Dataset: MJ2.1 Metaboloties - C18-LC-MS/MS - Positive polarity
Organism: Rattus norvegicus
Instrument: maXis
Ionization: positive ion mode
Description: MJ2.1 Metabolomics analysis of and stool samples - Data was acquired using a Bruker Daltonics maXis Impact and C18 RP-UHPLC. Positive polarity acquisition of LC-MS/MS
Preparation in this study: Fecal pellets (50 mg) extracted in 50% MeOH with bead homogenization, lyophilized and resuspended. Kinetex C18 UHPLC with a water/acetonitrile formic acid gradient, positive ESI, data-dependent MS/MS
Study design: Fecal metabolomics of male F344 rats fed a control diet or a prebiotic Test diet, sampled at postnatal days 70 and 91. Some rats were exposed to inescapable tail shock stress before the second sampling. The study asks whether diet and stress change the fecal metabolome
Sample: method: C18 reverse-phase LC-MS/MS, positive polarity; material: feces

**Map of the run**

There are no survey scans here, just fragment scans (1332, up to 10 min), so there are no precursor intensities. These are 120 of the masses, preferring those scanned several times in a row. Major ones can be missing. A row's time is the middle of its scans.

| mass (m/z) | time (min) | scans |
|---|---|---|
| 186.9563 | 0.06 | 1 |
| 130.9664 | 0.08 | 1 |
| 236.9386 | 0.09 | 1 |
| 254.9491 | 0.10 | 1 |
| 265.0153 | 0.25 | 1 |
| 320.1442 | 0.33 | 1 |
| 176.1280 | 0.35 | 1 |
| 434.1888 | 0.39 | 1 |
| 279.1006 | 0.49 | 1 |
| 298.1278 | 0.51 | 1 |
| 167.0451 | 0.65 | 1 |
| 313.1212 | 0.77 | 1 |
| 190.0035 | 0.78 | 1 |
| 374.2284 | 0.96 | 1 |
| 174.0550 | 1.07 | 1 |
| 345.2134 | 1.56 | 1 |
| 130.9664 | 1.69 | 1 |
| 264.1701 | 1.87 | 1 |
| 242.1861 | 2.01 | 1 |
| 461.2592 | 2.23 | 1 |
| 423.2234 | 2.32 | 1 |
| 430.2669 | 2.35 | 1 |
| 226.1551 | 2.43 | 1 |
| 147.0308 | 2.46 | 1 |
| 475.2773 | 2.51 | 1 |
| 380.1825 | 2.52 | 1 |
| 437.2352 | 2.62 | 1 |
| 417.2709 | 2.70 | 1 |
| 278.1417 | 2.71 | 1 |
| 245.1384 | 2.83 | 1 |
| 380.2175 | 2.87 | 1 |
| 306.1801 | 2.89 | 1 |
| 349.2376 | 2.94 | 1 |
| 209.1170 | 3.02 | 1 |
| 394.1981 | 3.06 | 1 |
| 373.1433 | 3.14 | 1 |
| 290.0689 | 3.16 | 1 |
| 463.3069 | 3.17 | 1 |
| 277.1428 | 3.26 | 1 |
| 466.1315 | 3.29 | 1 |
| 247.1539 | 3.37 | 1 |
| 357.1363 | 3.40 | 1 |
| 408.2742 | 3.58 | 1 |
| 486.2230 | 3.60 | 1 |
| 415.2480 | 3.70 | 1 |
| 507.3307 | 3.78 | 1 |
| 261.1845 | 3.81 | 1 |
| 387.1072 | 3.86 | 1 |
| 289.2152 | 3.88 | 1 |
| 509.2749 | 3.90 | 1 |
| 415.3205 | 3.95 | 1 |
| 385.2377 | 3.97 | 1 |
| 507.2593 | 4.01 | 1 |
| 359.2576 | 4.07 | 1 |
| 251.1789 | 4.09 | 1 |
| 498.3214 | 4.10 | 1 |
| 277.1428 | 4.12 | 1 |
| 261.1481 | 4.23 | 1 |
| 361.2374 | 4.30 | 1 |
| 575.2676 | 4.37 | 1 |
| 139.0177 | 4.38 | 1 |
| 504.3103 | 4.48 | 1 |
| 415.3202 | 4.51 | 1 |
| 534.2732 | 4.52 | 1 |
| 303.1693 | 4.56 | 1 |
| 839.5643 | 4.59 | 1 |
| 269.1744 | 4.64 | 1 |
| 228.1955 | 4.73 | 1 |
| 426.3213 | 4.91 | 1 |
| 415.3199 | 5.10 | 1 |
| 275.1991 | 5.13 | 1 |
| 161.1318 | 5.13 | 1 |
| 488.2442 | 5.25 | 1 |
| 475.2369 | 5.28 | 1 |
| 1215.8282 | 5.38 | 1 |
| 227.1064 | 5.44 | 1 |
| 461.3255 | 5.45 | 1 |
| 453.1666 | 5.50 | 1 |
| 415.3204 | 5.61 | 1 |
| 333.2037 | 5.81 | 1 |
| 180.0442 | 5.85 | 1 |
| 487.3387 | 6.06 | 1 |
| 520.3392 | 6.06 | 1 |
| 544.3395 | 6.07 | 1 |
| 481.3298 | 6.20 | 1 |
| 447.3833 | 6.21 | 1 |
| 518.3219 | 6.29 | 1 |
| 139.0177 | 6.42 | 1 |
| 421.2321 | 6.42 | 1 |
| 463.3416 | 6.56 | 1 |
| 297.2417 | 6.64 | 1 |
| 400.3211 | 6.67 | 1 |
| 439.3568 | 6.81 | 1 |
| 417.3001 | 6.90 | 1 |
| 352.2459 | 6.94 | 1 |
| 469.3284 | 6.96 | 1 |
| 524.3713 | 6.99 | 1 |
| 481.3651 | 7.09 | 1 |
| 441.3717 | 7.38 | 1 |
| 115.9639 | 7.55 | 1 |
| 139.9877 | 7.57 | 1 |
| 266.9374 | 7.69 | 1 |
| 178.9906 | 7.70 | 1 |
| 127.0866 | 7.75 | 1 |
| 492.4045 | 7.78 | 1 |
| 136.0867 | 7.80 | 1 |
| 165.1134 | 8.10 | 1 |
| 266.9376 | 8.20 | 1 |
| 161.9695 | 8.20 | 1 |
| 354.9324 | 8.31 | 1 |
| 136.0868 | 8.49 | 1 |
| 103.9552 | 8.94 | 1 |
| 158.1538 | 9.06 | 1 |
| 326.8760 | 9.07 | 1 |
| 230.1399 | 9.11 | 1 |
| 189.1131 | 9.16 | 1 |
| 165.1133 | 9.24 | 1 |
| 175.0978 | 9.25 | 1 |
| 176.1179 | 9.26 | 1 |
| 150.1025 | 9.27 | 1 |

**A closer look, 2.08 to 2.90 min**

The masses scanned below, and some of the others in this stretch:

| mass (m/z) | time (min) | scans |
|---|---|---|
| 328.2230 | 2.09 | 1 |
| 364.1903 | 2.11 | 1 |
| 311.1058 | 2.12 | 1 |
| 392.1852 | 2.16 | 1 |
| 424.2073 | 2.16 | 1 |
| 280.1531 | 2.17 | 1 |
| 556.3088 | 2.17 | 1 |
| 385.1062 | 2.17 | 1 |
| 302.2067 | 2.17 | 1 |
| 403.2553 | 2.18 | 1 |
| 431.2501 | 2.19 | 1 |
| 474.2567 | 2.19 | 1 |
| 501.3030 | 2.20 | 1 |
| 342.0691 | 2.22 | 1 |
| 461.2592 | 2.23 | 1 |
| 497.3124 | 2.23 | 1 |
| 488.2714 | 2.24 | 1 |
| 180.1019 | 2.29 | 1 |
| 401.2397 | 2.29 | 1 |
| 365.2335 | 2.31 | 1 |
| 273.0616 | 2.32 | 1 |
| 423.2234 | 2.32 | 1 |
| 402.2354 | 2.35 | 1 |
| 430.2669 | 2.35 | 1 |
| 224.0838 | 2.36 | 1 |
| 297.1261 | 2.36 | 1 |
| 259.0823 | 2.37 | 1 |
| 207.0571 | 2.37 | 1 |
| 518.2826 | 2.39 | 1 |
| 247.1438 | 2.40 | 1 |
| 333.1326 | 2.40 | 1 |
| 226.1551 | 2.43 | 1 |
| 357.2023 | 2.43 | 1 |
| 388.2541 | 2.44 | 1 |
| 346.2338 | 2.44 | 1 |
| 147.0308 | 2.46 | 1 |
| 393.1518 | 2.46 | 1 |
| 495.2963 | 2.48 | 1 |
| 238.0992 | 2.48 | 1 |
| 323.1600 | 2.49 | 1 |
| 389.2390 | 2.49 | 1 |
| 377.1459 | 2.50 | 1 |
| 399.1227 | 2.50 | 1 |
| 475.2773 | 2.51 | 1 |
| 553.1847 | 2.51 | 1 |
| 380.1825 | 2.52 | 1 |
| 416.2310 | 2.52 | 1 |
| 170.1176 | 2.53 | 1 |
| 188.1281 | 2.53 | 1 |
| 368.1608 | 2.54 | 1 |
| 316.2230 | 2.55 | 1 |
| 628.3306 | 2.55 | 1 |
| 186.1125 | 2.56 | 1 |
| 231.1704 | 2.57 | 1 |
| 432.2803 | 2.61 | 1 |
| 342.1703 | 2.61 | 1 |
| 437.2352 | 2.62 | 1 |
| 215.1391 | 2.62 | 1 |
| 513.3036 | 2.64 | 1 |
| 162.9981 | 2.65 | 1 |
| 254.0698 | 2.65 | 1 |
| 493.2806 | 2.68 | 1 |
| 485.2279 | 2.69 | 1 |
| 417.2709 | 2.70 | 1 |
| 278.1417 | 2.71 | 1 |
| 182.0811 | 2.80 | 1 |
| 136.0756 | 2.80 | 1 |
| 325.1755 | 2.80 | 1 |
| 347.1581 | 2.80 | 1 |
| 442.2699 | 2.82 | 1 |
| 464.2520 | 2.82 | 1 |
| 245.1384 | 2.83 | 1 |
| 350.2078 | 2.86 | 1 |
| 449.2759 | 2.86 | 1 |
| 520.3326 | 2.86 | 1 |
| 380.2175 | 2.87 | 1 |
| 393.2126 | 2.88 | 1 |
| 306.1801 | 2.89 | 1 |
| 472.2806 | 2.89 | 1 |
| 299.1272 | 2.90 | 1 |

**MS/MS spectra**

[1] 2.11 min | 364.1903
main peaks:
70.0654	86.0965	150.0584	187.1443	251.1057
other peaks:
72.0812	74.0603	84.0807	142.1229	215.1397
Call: Ion C15H30N3O5S+, likely [M+H]+ of C15H29N3O5S; structure open. Likely class: Polypeptides.
Annotated peaks: 70.0654 C4H8N+ | 72.0812 C4H10N+ | 74.0603 C3H8NO+ | 84.0807 C5H10N+ | 86.0965 C5H12N+ | 142.1229 C8H16NO+ | 150.0584 C5H12NO2S+ | 187.1443 C9H19N2O2+ (C6H11NO3S lost) | 215.1397 C10H19N2O3+ (C5H11NO2S lost) | 251.1057 C9H19N2O4S+ (C6H11NO lost)

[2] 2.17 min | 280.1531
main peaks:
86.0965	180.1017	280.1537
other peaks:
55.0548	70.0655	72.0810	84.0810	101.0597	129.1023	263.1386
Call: Ion formula C15H22NO4+; adduct and structure open.
Annotated peaks: 55.0548 C4H7+ | 70.0655 C4H8N+ | 72.0810 C4H10N+ | 84.0810 C5H10N+ (C10H12O4 lost) | 86.0965 C5H12N+ (C10H10O4 lost) | 101.0597 C5H9O2+ (C10H13NO2 lost) | 180.1017 C10H14NO2+ (C5H8O2 lost) | 280.1537 C15H22NO4+ precursor

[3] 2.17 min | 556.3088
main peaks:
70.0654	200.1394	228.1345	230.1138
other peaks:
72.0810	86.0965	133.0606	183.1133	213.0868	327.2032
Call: Ion C24H42N7O8+, likely [M+H]+ of C24H41N7O8; structure open.
Annotated peaks: 70.0654 C4H8N+ | 72.0810 C4H10N+ | 86.0965 C5H12N+ | 133.0606 C4H9N2O3+ | 183.1133 C9H15N2O2+ | 200.1394 C9H18N3O2+ | 213.0868 C9H13N2O4+ | 228.1345 C10H18N3O3+
Candidates for C24H41N7O8 [M+H]+, with the chance of each: 0.12 CCC(C)C(NC(=O)C(N)CC(N)=O)C(=O)NC(C(=O)N1CCCC1C(=O)NC(CC(N)=O)C(=O)O)C(C)C (in silico) | 0.03 CC(C)CC(NC(=O)C(N)CC(N)=O)C(=O)NC(C(=O)N1CCCC1C(=O)NC(CC(N)=O)C(=O)O)C(C)C (in silico) | 0.85 something else

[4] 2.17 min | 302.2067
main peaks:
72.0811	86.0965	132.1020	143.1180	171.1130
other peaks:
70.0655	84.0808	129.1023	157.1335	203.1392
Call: Ion C14H28N3O4+, likely [M+H]+ of C14H27N3O4; structure open.
Annotated peaks: 70.0655 C4H8N+ | 72.0811 C4H10N+ | 84.0808 C5H10N+ | 86.0965 C5H12N+ | 129.1023 C6H13N2O+ (C8H15NO3 lost) | 132.1020 C6H14NO2+ (C8H14N2O2 lost) | 143.1180 C7H15N2O+ (C7H13NO3 lost) | 157.1335 C8H17N2O+ (C6H11NO3 lost) | 171.1130 C8H15N2O2+ (C6H13NO2 lost) | 203.1392 C9H19N2O3+ (C5H9NO lost)
Candidates for C14H27N3O4 [M+H]+, with the chance of each: 0.17 Ala-Val-Ile, CCC(C)C(NC(=O)C(NC(=O)C(C)N)C(C)C)C(=O)O | 0.12 Ala-Val-Leu, CC(C)CC(NC(=O)C(NC(=O)C(C)N)C(C)C)C(=O)O | 0.71 something else

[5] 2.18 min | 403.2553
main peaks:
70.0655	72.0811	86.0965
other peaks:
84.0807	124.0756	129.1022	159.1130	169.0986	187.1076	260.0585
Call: Ion C18H35N4O6+, likely [M+H]+ of C18H34N4O6; structure open.
Annotated peaks: 70.0655 C4H8N+ | 72.0811 C4H10N+ | 84.0807 C5H10N+ | 86.0965 C5H12N+ | 124.0756 C7H10NO+ | 129.1022 C6H13N2O+ | 159.1130 C7H15N2O2+ | 187.1076 C8H15N2O3+

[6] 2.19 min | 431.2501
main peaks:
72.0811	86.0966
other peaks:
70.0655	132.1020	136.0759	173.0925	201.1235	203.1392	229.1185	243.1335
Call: Ion C19H35N4O7+, likely [M+H]+ of C19H34N4O7; structure open.
Annotated peaks: 70.0655 C4H8N+ | 72.0811 C4H10N+ | 86.0966 C5H12N+ | 132.1020 C6H14NO2+ | 136.0759 C8H10NO+ | 173.0925 C7H13N2O3+ | 201.1235 C9H17N2O3+ | 203.1392 C9H19N2O3+ | 229.1185 C10H17N2O4+ | 243.1335 C11H19N2O4+ (C8H16N2O3 lost)

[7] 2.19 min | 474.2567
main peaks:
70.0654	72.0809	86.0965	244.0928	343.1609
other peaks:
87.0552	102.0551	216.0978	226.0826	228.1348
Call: Low-mass fragments fit 102.0551 C4H8NO2+, 87.0552 C3H7N2O+, 86.0965 C5H12N+, 72.0809 C4H10N+, 70.0654 C4H8N+. Possible markers: 86.0965 (leucine or isoleucine immonium), 70.0654 (proline immonium). Formula: undetermined. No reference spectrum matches.

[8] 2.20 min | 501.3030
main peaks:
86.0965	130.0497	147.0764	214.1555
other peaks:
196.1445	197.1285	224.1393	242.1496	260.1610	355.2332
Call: Ion C22H41N6O7+, likely [M+H]+ of C22H40N6O7; structure open. Likely class: Polypeptides.
Annotated peaks: 86.0965 C5H12N+ | 130.0497 C5H8NO3+ | 147.0764 C5H11N2O3+ | 196.1445 C10H18N3O+ | 197.1285 C10H17N2O2+ | 214.1555 C10H20N3O2+ | 224.1393 C11H18N3O2+ | 242.1496 C11H20N3O3+ | 260.1610 C11H22N3O4+ | 355.2332 C17H31N4O4+ (C5H10N2O3 lost)
Candidates for C22H40N6O7 [M+H]+, with the chance of each: 0.11 CC(C)CC(NC(=O)C(N)CCC(N)=O)C(=O)NC(CC(C)C)C(=O)NC(CCC(N)=O)C(=O)O (in silico) | 0.04 CCC(C)C(NC(=O)C(N)CCC(N)=O)C(=O)NC(CC(C)C)C(=O)NC(CCC(N)=O)C(=O)O (in silico) | 0.85 something else

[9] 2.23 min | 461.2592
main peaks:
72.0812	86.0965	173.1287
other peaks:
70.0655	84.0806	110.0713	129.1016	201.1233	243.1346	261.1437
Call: Ion C20H37N4O8+, likely [M+H]+ of C20H36N4O8; structure open. Likely class: Polypeptides.
Annotated peaks: 70.0655 C4H8N+ | 72.0812 C4H10N+ | 84.0806 C5H10N+ | 86.0965 C5H12N+ | 110.0713 C5H8N3+ | 129.1016 C6H13N2O+ | 173.1287 C8H17N2O2+ | 201.1233 C9H17N2O3+ | 243.1346 C11H19N2O4+ | 261.1437 C11H21N2O5+

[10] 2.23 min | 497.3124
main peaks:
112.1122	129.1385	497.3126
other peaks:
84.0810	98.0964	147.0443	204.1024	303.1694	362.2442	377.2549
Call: Ion C28H41N4O4+, likely [M+H]+ of C28H40N4O4; structure open.
Annotated peaks: 84.0810 C5H10N+ | 98.0964 C6H12N+ | 112.1122 C7H14N+ | 129.1385 C7H17N2+ | 147.0443 C9H7O2+ | 204.1024 C12H14NO2+ | 303.1694 C17H23N2O3+ (C11H18N2O lost) | 362.2442 C20H32N3O3+ (C8H9NO lost) | 377.2549 C20H33N4O3+ (C8H8O lost) | 497.3126 C28H41N4O4+ precursor
Candidates for C28H40N4O4 [M+H]+, with the chance of each: 0.20 O=C1CC(c2ccc(O)cc2)NCCCNCCCCN(C(=O)CCc2ccc(O)cc2)CCCN1 (in silico) | 0.80 something else

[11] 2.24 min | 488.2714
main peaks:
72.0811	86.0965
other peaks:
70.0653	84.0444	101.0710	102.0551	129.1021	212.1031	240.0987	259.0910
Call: Best ion formula, uncertain: C21H38N5O8+.
Annotated peaks: 70.0653 C4H8N+ | 72.0811 C4H10N+ | 84.0444 C4H6NO+ | 86.0965 C5H12N+ | 101.0710 C4H9N2O+ | 102.0551 C4H8NO2+ | 129.1021 C6H13N2O+ | 212.1031 C9H14N3O3+ | 240.0987 C10H14N3O4+

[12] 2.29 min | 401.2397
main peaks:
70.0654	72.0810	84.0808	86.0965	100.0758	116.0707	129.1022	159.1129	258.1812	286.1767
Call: Ion C18H33N4O6+, likely [M+H]+ of C18H32N4O6; structure open.
Annotated peaks: 70.0654 C4H8N+ | 72.0810 C4H10N+ | 84.0808 C5H10N+ | 86.0965 C5H12N+ | 100.0758 C5H10NO+ | 116.0707 C5H10NO2+ | 129.1022 C6H13N2O+ | 159.1129 C7H15N2O2+ | 258.1812 C12H24N3O3+ (C6H9NO3 lost) | 286.1767 C13H24N3O4+ (C5H9NO2 lost)

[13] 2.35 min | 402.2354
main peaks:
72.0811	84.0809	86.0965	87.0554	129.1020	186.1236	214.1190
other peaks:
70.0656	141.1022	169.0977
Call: Ion C17H32N5O6+, likely [M+H]+ of C17H31N5O6; structure open. Likely class: Polypeptides.
Annotated peaks: 70.0656 C4H8N+ | 72.0811 C4H10N+ | 84.0809 C5H10N+ | 86.0965 C5H12N+ | 87.0554 C3H7N2O+ | 129.1020 C6H13N2O+ | 141.1022 C7H13N2O+ | 169.0977 C8H13N2O2+ | 186.1236 C8H16N3O2+ | 214.1190 C9H16N3O3+ (C8H16N2O3 lost)

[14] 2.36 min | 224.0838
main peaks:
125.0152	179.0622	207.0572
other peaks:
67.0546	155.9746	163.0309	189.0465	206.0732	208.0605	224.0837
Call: C12H14ClNO, [M+H]+: Norketamine or an isomer (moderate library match). NC1(c2ccccc2Cl)CCCCC1=O.
Annotated peaks: 67.0546 C5H7+ (C7H8ClNO lost) | 125.0152 C7H6Cl+ (C5H9NO lost) | 163.0309 C10H8Cl+ (C2H7NO lost) | 179.0622 C11H12Cl+ (CH3NO lost) | 189.0465 C12H10Cl+ (H2O + NH3 lost) | 206.0732 C12H13ClN+ (H2O lost) | 207.0572 C12H12ClO+ (NH3 lost) | 224.0837 C12H15ClNO+ precursor

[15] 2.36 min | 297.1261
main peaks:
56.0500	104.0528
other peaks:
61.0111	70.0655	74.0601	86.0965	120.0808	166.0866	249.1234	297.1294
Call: Neutral formula C14H20N2O3S ([M+H]+); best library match H-Met-Phe-OH, SMILES CSCCC(N)C(=O)NC(Cc1ccccc1)C(=O)O. Belongs to Organic acids and derivatives > Carboxylic acids and derivatives.
Annotated peaks: 56.0500 C3H6N+ | 61.0111 C2H5S+ | 70.0655 C4H8N+ | 74.0601 C3H8NO+ | 86.0965 C5H12N+ | 104.0528 C4H10NS+ (*C(N)CCSC) | 120.0808 C8H10N+ phenylalanine immonium | 166.0866 C9H12NO2+ (*NC(Cc1ccccc1)C(=O)O) | 249.1234 C13H17N2O3+ (CH4S lost) | 297.1294 C14H21N2O3S+ precursor

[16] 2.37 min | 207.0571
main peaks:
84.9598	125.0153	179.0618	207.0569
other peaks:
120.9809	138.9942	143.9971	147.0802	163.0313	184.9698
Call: Comes out with scan 14, and the two masses fit one molecule, C12H14ClNO, as [M+H]+ there and [M+H-NH3]+ here. So this ion is probably C12H12ClO+.
Annotated peaks: 125.0153 C7H6Cl+ (C5H6O lost) | 138.9942 C7H4ClO+ (C5H8 lost) | 147.0802 C10H11O+ (C2HCl lost) | 163.0313 C10H8Cl+ (C2H4O lost) | 179.0618 C11H12Cl+ (CO lost) | 207.0569 C12H12ClO+ precursor

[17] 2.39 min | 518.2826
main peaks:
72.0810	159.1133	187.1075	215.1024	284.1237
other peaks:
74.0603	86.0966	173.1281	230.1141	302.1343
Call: Low-mass fragments fit 86.0966 C5H12N+, 74.0603 C3H8NO+, 72.0810 C4H10N+. Possible markers: 86.0966 (leucine or isoleucine immonium). Formula: undetermined. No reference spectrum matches.

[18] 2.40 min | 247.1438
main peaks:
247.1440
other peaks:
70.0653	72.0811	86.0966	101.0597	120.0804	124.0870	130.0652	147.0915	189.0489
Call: Ion formula C14H19N2O2+; adduct and structure open.
Annotated peaks: 70.0653 C4H8N+ (C10H11NO2 lost) | 72.0811 C4H10N+ (C10H9NO2 lost) | 86.0966 C5H12N+ (C9H7NO2 lost) | 101.0597 C5H9O2+ (C9H10N2 lost) | 120.0804 C8H10N+ (C6H9NO2 lost) | 130.0652 C9H8N+ (C5H11NO2 lost) | 147.0915 C9H11N2+ (C5H8O2 lost) | 247.1440 C14H19N2O2+ precursor

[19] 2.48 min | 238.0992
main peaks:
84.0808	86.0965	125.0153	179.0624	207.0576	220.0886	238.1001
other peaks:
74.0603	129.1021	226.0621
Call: Likely Ketamine, CNC1(c2ccccc2Cl)CCCCC1=O (C13H16ClNO, [M+H]+). Likely class: Benzene and substituted derivatives.
Annotated peaks: 74.0603 C3H8NO+ (C10H9Cl lost) | 84.0808 C5H10N+ (C8H7ClO lost) | 86.0965 C5H12N+ (C8H5ClO lost) | 125.0153 C7H6Cl+ chlorobenzyl | 179.0624 C11H12Cl+ (C2H5NO lost) | 207.0576 C12H12ClO+ (CH5N lost) | 220.0886 C13H15ClN+ (H2O lost) | 238.1001 C13H17ClNO+ precursor
Candidates for C13H16ClNO [M+H]+, with the chance of each: 0.75 Ketamine, CNC1(c2ccccc2Cl)CCCCC1=O | 0.10 1-(2-Chloro-N-methylbenzimidoyl)cyclopentanol, CN=C(c1ccccc1Cl)C1(O)CCCC1 | 0.05 1-(2-chlorophenyl)-2-methyliminocyclohexan-1-ol, CN=C1CCCCC1(O)c1ccccc1Cl | 0.10 something else

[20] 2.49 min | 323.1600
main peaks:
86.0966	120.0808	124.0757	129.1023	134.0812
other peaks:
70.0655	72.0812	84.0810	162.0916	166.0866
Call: Formula only (level 4): C16H22N2O5, [M+H]+.
Annotated peaks: 70.0655 C4H8N+ | 72.0812 C4H10N+ | 84.0810 C5H10N+ | 86.0966 C5H12N+ | 120.0808 C8H10N+ | 124.0757 C7H10NO+ (C9H13NO4 lost) | 129.1023 C6H13N2O+ (C10H10O4 lost) | 134.0812 C5H12NO3+ (C11H11NO2 lost) | 162.0916 C10H12NO+ (C6H11NO4 lost) | 166.0866 C9H12NO2+ (C7H11NO3 lost)

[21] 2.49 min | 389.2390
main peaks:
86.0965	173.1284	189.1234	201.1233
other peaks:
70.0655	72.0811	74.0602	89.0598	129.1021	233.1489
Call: Ion C17H33N4O6+, likely [M+H]+ of C17H32N4O6; structure open.
Annotated peaks: 70.0655 C4H8N+ | 72.0811 C4H10N+ | 74.0602 C3H8NO+ | 86.0965 C5H12N+ | 89.0598 C4H9O2+ | 129.1021 C6H13N2O+ | 173.1284 C8H17N2O2+ | 189.1234 C8H17N2O3+ | 201.1233 C9H17N2O3+ (C8H16N2O3 lost) | 233.1489 C10H21N2O4+ (C7H12N2O2 lost)
Candidates for C17H32N4O6 [M+H]+, with the chance of each: 0.12 CC(C)CC(NC(=O)C(N)CO)C(=O)NC(CC(C)C)C(=O)NCC(=O)O (in silico) | 0.03 CCC(C)C(NC(=O)C(N)CO)C(=O)NC(CC(C)C)C(=O)NCC(=O)O (in silico) | 0.85 something else

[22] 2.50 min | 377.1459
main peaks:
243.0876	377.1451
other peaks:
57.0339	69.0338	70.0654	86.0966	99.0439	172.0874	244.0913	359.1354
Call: [M+H]+, C17H20N4O6, Cc1cc2nc3c(O)nc(=O)nc-3n(CC(O)C(O)C(O)CO)c2cc1C, Riboflavin [level 2].
Annotated peaks: 57.0339 C3H5O+ | 69.0338 C4H5O+ | 99.0439 C5H7O2+ | 172.0874 C10H10N3+ | 359.1354 C17H19N4O5+ (H2O lost) | 377.1451 C17H21N4O6+ precursor

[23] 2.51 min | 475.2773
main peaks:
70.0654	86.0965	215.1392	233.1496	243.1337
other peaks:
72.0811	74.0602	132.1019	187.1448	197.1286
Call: Ion C21H39N4O8+, likely [M+H]+ of C21H38N4O8; structure open. Likely class: Polypeptides.
Annotated peaks: 70.0654 C4H8N+ | 72.0811 C4H10N+ | 74.0602 C3H8NO+ | 86.0965 C5H12N+ | 132.1019 C6H14NO2+ | 187.1448 C9H19N2O2+ | 197.1286 C10H17N2O2+ | 215.1392 C10H19N2O3+ | 233.1496 C10H21N2O4+ | 243.1337 C11H19N2O4+

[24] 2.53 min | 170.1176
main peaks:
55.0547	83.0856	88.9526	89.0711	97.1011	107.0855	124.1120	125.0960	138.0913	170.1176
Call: Ion formula C9H16NO2+; adduct and structure open.
Annotated peaks: 55.0547 C4H7+ (C5H9NO2 lost) | 83.0856 C6H11+ (C3H5NO2 lost) | 97.1011 C7H13+ (C2H3NO2 lost) | 107.0855 C8H11+ (CH5NO2 lost) | 124.1120 C8H14N+ (CH2O2 lost) | 125.0960 C8H13O+ (CH3NO lost) | 138.0913 C8H12NO+ (CH4O lost) | 170.1176 C9H16NO2+ precursor

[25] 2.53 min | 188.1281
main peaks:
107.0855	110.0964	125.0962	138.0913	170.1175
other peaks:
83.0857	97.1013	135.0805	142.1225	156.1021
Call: Ion C9H18NO3+, likely [M+H]+ of C9H17NO3; structure open.
Annotated peaks: 83.0857 C6H11+ (C3H7NO3 lost) | 97.1013 C7H13+ (C2H5NO3 lost) | 107.0855 C8H11+ | 110.0964 C7H12N+ (C2H6O3 lost) | 125.0962 C8H13O+ (CH5NO2 lost) | 135.0805 C9H11O+ (2 H2O + NH3 lost) | 138.0913 C8H12NO+ | 142.1225 C8H16NO+ (CH2O2 lost) | 156.1021 C8H14NO2+ (CH4O lost) | 170.1175 C9H16NO2+ (H2O lost)

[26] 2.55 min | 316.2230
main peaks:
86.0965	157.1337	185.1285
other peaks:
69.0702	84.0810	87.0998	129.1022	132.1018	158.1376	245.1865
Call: Ion C15H30N3O4+, likely [M+H]+ of C15H29N3O4; structure open.
Annotated peaks: 86.0965 C5H12N+ | 132.1018 C6H14NO2+ (C9H16N2O2 lost) | 157.1337 C8H17N2O+ (C7H13NO3 lost) | 185.1285 C9H17N2O2+ (C6H13NO2 lost)
Candidates for C15H29N3O4 [M+H]+, with the chance of each: 0.08 Ala-Ile-Ile, CCC(C)C(NC(=O)C(NC(=O)C(C)N)C(C)CC)C(=O)O | 0.06 Ala-Ile-Leu, CCC(C)C(NC(=O)C(C)N)C(=O)NC(CC(C)C)C(=O)O | 0.05 Ala-Leu-Ile, CCC(C)C(NC(=O)C(CC(C)C)NC(=O)C(C)N)C(=O)O | 0.03 Ala-Leu-Leu, CC(C)CC(NC(=O)C(CC(C)C)NC(=O)C(C)N)C(=O)O | 0.78 something else

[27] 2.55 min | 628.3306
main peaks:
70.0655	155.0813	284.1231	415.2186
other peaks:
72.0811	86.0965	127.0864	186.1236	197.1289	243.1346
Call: Ion C27H46N7O10+, likely [M+H]+ of C27H45N7O10; structure open. Likely class: Carboxylic acids and derivatives.
Annotated peaks: 70.0655 C4H8N+ | 72.0811 C4H10N+ | 86.0965 C5H12N+ | 127.0864 C6H11N2O+ | 155.0813 C7H11N2O2+ | 186.1236 C8H16N3O2+ | 197.1289 C10H17N2O2+ | 284.1231 C12H18N3O5+ | 415.2186 C18H31N4O7+

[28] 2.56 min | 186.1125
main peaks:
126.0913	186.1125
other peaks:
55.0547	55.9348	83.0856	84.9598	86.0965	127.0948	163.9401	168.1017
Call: Ion formula C9H16NO3+; adduct and structure open. May be an in-source fragment.
Annotated peaks: 55.0547 C4H7+ (C5H9NO3 lost) | 83.0856 C6H11+ (C3H5NO3 lost) | 126.0913 C7H12NO+ (C2H4O2 lost) | 186.1125 C9H16NO3+ precursor

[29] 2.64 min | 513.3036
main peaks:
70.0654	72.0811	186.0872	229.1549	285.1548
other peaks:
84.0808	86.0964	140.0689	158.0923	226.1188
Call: Best ion formula, uncertain: C23H41N6O7+.
Annotated peaks: 70.0654 C4H8N+ | 72.0811 C4H10N+ | 84.0808 C5H10N+ | 86.0964 C5H12N+ | 158.0923 C6H12N3O2+ | 186.0872 C7H12N3O3+ | 226.1188 C10H16N3O3+ | 229.1549 C11H21N2O3+ | 285.1548 C12H21N4O4+

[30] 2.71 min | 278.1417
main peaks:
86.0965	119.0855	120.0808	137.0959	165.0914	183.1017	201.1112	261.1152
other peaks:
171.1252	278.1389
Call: Best ion formula, uncertain: C12H24NO4S+.
Annotated peaks: 119.0855 C9H11+ | 137.0959 C9H13O+ | 165.0914 C10H13O2+ | 183.1017 C10H15O3+ | 201.1112 C10H17O4+ (C2H7NS lost) | 261.1152 C12H21O4S+ (NH3 lost) | 278.1389 C12H24NO4S+ precursor

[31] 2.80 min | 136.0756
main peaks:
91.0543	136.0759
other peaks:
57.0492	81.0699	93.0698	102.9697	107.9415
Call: Ion formula C8H10NO+; adduct and structure open.
Annotated peaks: 81.0699 C6H9+ (C2HNO lost) | 91.0543 C7H7+ (CH3NO lost) | 93.0698 C7H9+ (HNCO lost) | 136.0759 C8H10NO+ precursor

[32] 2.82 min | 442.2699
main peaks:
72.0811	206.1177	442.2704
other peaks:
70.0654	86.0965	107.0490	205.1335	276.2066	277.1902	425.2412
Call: Ion C25H36N3O4+, likely [M+H]+ of C25H35N3O4; structure open. Likely class: Phenols.
Annotated peaks: 70.0654 C4H8N+ | 72.0811 C4H10N+ | 86.0965 C5H12N+ | 107.0490 C7H7O+ | 205.1335 C12H17N2O+ | 206.1177 C12H16NO2+ | 276.2066 C16H26N3O+ (C9H10O3 lost) | 277.1902 C16H25N2O2+ (C9H11NO2 lost) | 425.2412 C25H33N2O4+ (NH3 lost) | 442.2704 C25H36N3O4+ precursor
Candidates for C25H35N3O4 [M+H]+, with the chance of each: 0.17 NCCCCN(CCCNC(=O)CCc1ccc(O)cc1)C(=O)CCc1ccc(O)cc1 (in silico) | 0.03 O=C(CCc1ccc(O)cc1)NCCCCNCCCNC(=O)CCc1ccc(O)cc1 (in silico) | 0.80 something else

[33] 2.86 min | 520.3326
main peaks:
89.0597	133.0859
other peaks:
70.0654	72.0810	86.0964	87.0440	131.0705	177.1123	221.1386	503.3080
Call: Ion formula C22H50NO12+; adduct and structure open. Likely class: Organooxygen compounds.
Annotated peaks: 87.0440 C4H7O2+ | 89.0597 C4H9O2+ | 133.0859 C6H13O3+ | 177.1123 C8H17O4+ | 503.3080 C22H47O12+ (NH3 lost)

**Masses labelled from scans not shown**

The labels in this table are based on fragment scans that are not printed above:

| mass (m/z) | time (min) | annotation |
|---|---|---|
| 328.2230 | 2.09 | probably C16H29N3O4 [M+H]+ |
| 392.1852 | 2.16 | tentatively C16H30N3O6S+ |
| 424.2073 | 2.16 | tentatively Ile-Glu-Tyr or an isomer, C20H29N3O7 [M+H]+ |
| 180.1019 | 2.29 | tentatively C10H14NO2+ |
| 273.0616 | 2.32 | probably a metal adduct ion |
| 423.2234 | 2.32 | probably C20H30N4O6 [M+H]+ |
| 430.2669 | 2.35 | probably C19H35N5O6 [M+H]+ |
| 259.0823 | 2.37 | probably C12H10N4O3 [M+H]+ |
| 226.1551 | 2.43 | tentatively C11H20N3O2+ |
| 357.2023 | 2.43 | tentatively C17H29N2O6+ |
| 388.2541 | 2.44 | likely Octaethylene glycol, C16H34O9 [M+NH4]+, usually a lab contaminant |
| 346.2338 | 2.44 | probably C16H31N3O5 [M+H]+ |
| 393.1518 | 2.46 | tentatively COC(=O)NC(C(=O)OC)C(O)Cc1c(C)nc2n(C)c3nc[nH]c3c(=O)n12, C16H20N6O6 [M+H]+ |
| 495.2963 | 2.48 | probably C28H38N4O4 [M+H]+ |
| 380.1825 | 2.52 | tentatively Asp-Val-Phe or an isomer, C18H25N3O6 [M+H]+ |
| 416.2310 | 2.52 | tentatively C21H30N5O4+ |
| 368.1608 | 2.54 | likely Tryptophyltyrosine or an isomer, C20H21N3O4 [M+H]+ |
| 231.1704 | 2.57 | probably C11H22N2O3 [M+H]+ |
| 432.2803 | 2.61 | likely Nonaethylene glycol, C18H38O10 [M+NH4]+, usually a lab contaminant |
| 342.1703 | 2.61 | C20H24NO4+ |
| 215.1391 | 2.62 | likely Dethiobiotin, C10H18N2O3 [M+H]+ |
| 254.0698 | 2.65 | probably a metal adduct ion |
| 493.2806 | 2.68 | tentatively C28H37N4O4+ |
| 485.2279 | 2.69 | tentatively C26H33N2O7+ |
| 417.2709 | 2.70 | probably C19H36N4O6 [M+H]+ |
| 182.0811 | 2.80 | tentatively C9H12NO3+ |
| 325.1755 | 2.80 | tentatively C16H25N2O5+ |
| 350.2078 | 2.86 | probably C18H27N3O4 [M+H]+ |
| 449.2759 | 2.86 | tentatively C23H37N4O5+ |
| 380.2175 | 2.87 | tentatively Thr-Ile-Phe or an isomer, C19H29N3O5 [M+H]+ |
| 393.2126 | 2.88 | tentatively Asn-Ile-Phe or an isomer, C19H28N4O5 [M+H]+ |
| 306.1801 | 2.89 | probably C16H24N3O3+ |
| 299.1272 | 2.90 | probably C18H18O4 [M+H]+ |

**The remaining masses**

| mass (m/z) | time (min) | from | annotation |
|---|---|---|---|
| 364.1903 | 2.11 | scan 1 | probably C15H29N3O5S [M+H]+ |
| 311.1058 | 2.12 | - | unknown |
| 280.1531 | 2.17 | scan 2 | C15H22NO4+ |
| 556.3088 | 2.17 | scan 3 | probably C24H41N7O8 [M+H]+ |
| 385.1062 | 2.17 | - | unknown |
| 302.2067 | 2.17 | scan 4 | probably C14H27N3O4 [M+H]+ |
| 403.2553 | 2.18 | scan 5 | probably C18H34N4O6 [M+H]+ |
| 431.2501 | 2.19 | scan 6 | probably C19H34N4O7 [M+H]+ |
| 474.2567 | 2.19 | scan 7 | unknown |
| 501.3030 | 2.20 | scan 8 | probably C22H40N6O7 [M+H]+ |
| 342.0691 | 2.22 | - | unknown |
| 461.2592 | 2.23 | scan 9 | probably C20H36N4O8 [M+H]+ |
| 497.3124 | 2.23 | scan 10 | probably C28H40N4O4 [M+H]+ |
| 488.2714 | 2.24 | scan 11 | tentatively C21H38N5O8+ |
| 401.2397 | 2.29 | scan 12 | probably C18H32N4O6 [M+H]+ |
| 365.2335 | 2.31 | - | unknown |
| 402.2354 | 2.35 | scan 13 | probably C17H31N5O6 [M+H]+ |
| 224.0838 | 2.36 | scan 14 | tentatively Norketamine or an isomer, C12H14ClNO [M+H]+ |
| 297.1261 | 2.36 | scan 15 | putatively H-Met-Phe-OH, C14H20N2O3S [M+H]+ |
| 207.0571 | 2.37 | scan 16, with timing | probably [M+H-NH3]+ of the molecule that gives 224.0838 (tentatively Norketamine or an isomer) |
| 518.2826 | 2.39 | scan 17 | unknown |
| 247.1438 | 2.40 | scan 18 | C14H19N2O2+ |
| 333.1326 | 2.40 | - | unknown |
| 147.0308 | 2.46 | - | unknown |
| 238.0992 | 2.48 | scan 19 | likely Ketamine, C13H16ClNO [M+H]+ |
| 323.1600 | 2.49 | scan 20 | probably C16H22N2O5 [M+H]+ |
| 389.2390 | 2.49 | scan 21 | probably C17H32N4O6 [M+H]+ |
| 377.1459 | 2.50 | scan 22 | putatively Riboflavin, C17H20N4O6 [M+H]+ |
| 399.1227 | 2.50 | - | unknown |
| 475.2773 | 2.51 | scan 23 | probably C21H38N4O8 [M+H]+ |
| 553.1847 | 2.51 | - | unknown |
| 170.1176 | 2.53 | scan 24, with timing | probably [M+H-H2O]+ of the molecule that gives 188.1281 (C9H17NO3) |
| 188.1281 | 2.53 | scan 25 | probably C9H17NO3 [M+H]+ |
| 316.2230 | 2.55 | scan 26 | probably C15H29N3O4 [M+H]+ |
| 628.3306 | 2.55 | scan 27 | probably C27H45N7O10 [M+H]+ |
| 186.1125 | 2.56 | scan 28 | C9H16NO3+ |
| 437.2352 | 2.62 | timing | probably [M+Na]+ of the molecule that gives 432.2803 (likely Nonaethylene glycol), usually a lab contaminant |
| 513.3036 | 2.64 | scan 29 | tentatively C23H41N6O7+ |
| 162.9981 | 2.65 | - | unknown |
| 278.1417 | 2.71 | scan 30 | tentatively C12H24NO4S+ |
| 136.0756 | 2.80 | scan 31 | C8H10NO+ |
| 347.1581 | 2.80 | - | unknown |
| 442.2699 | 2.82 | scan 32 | probably C25H35N3O4 [M+H]+ |
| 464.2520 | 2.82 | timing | probably [M+Na]+ of the molecule that gives 442.2699 (C25H35N3O4) |
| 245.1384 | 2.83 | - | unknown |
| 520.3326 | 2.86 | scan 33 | C22H50NO12+ |
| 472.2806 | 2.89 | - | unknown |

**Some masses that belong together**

- At 2.36 min, 2 masses probably come from one molecule, tentatively Norketamine or an isomer (C12H14ClNO): 224.0838 [M+H]+ and 207.0571 [M+H-NH3]+.
- At 2.53 min, 2 masses probably come from one molecule, C9H17NO3: 188.1281 [M+H]+ and 170.1176 [M+H-H2O]+.
- At 2.61 min, 2 masses probably come from one molecule, likely Nonaethylene glycol (C18H38O10), usually a lab contaminant: 432.2803 [M+NH4]+ and 437.2352 [M+Na]+.
- At 2.82 min, 2 masses probably come from one molecule, C25H35N3O4: 442.2699 [M+H]+ and 464.2520 [M+Na]+.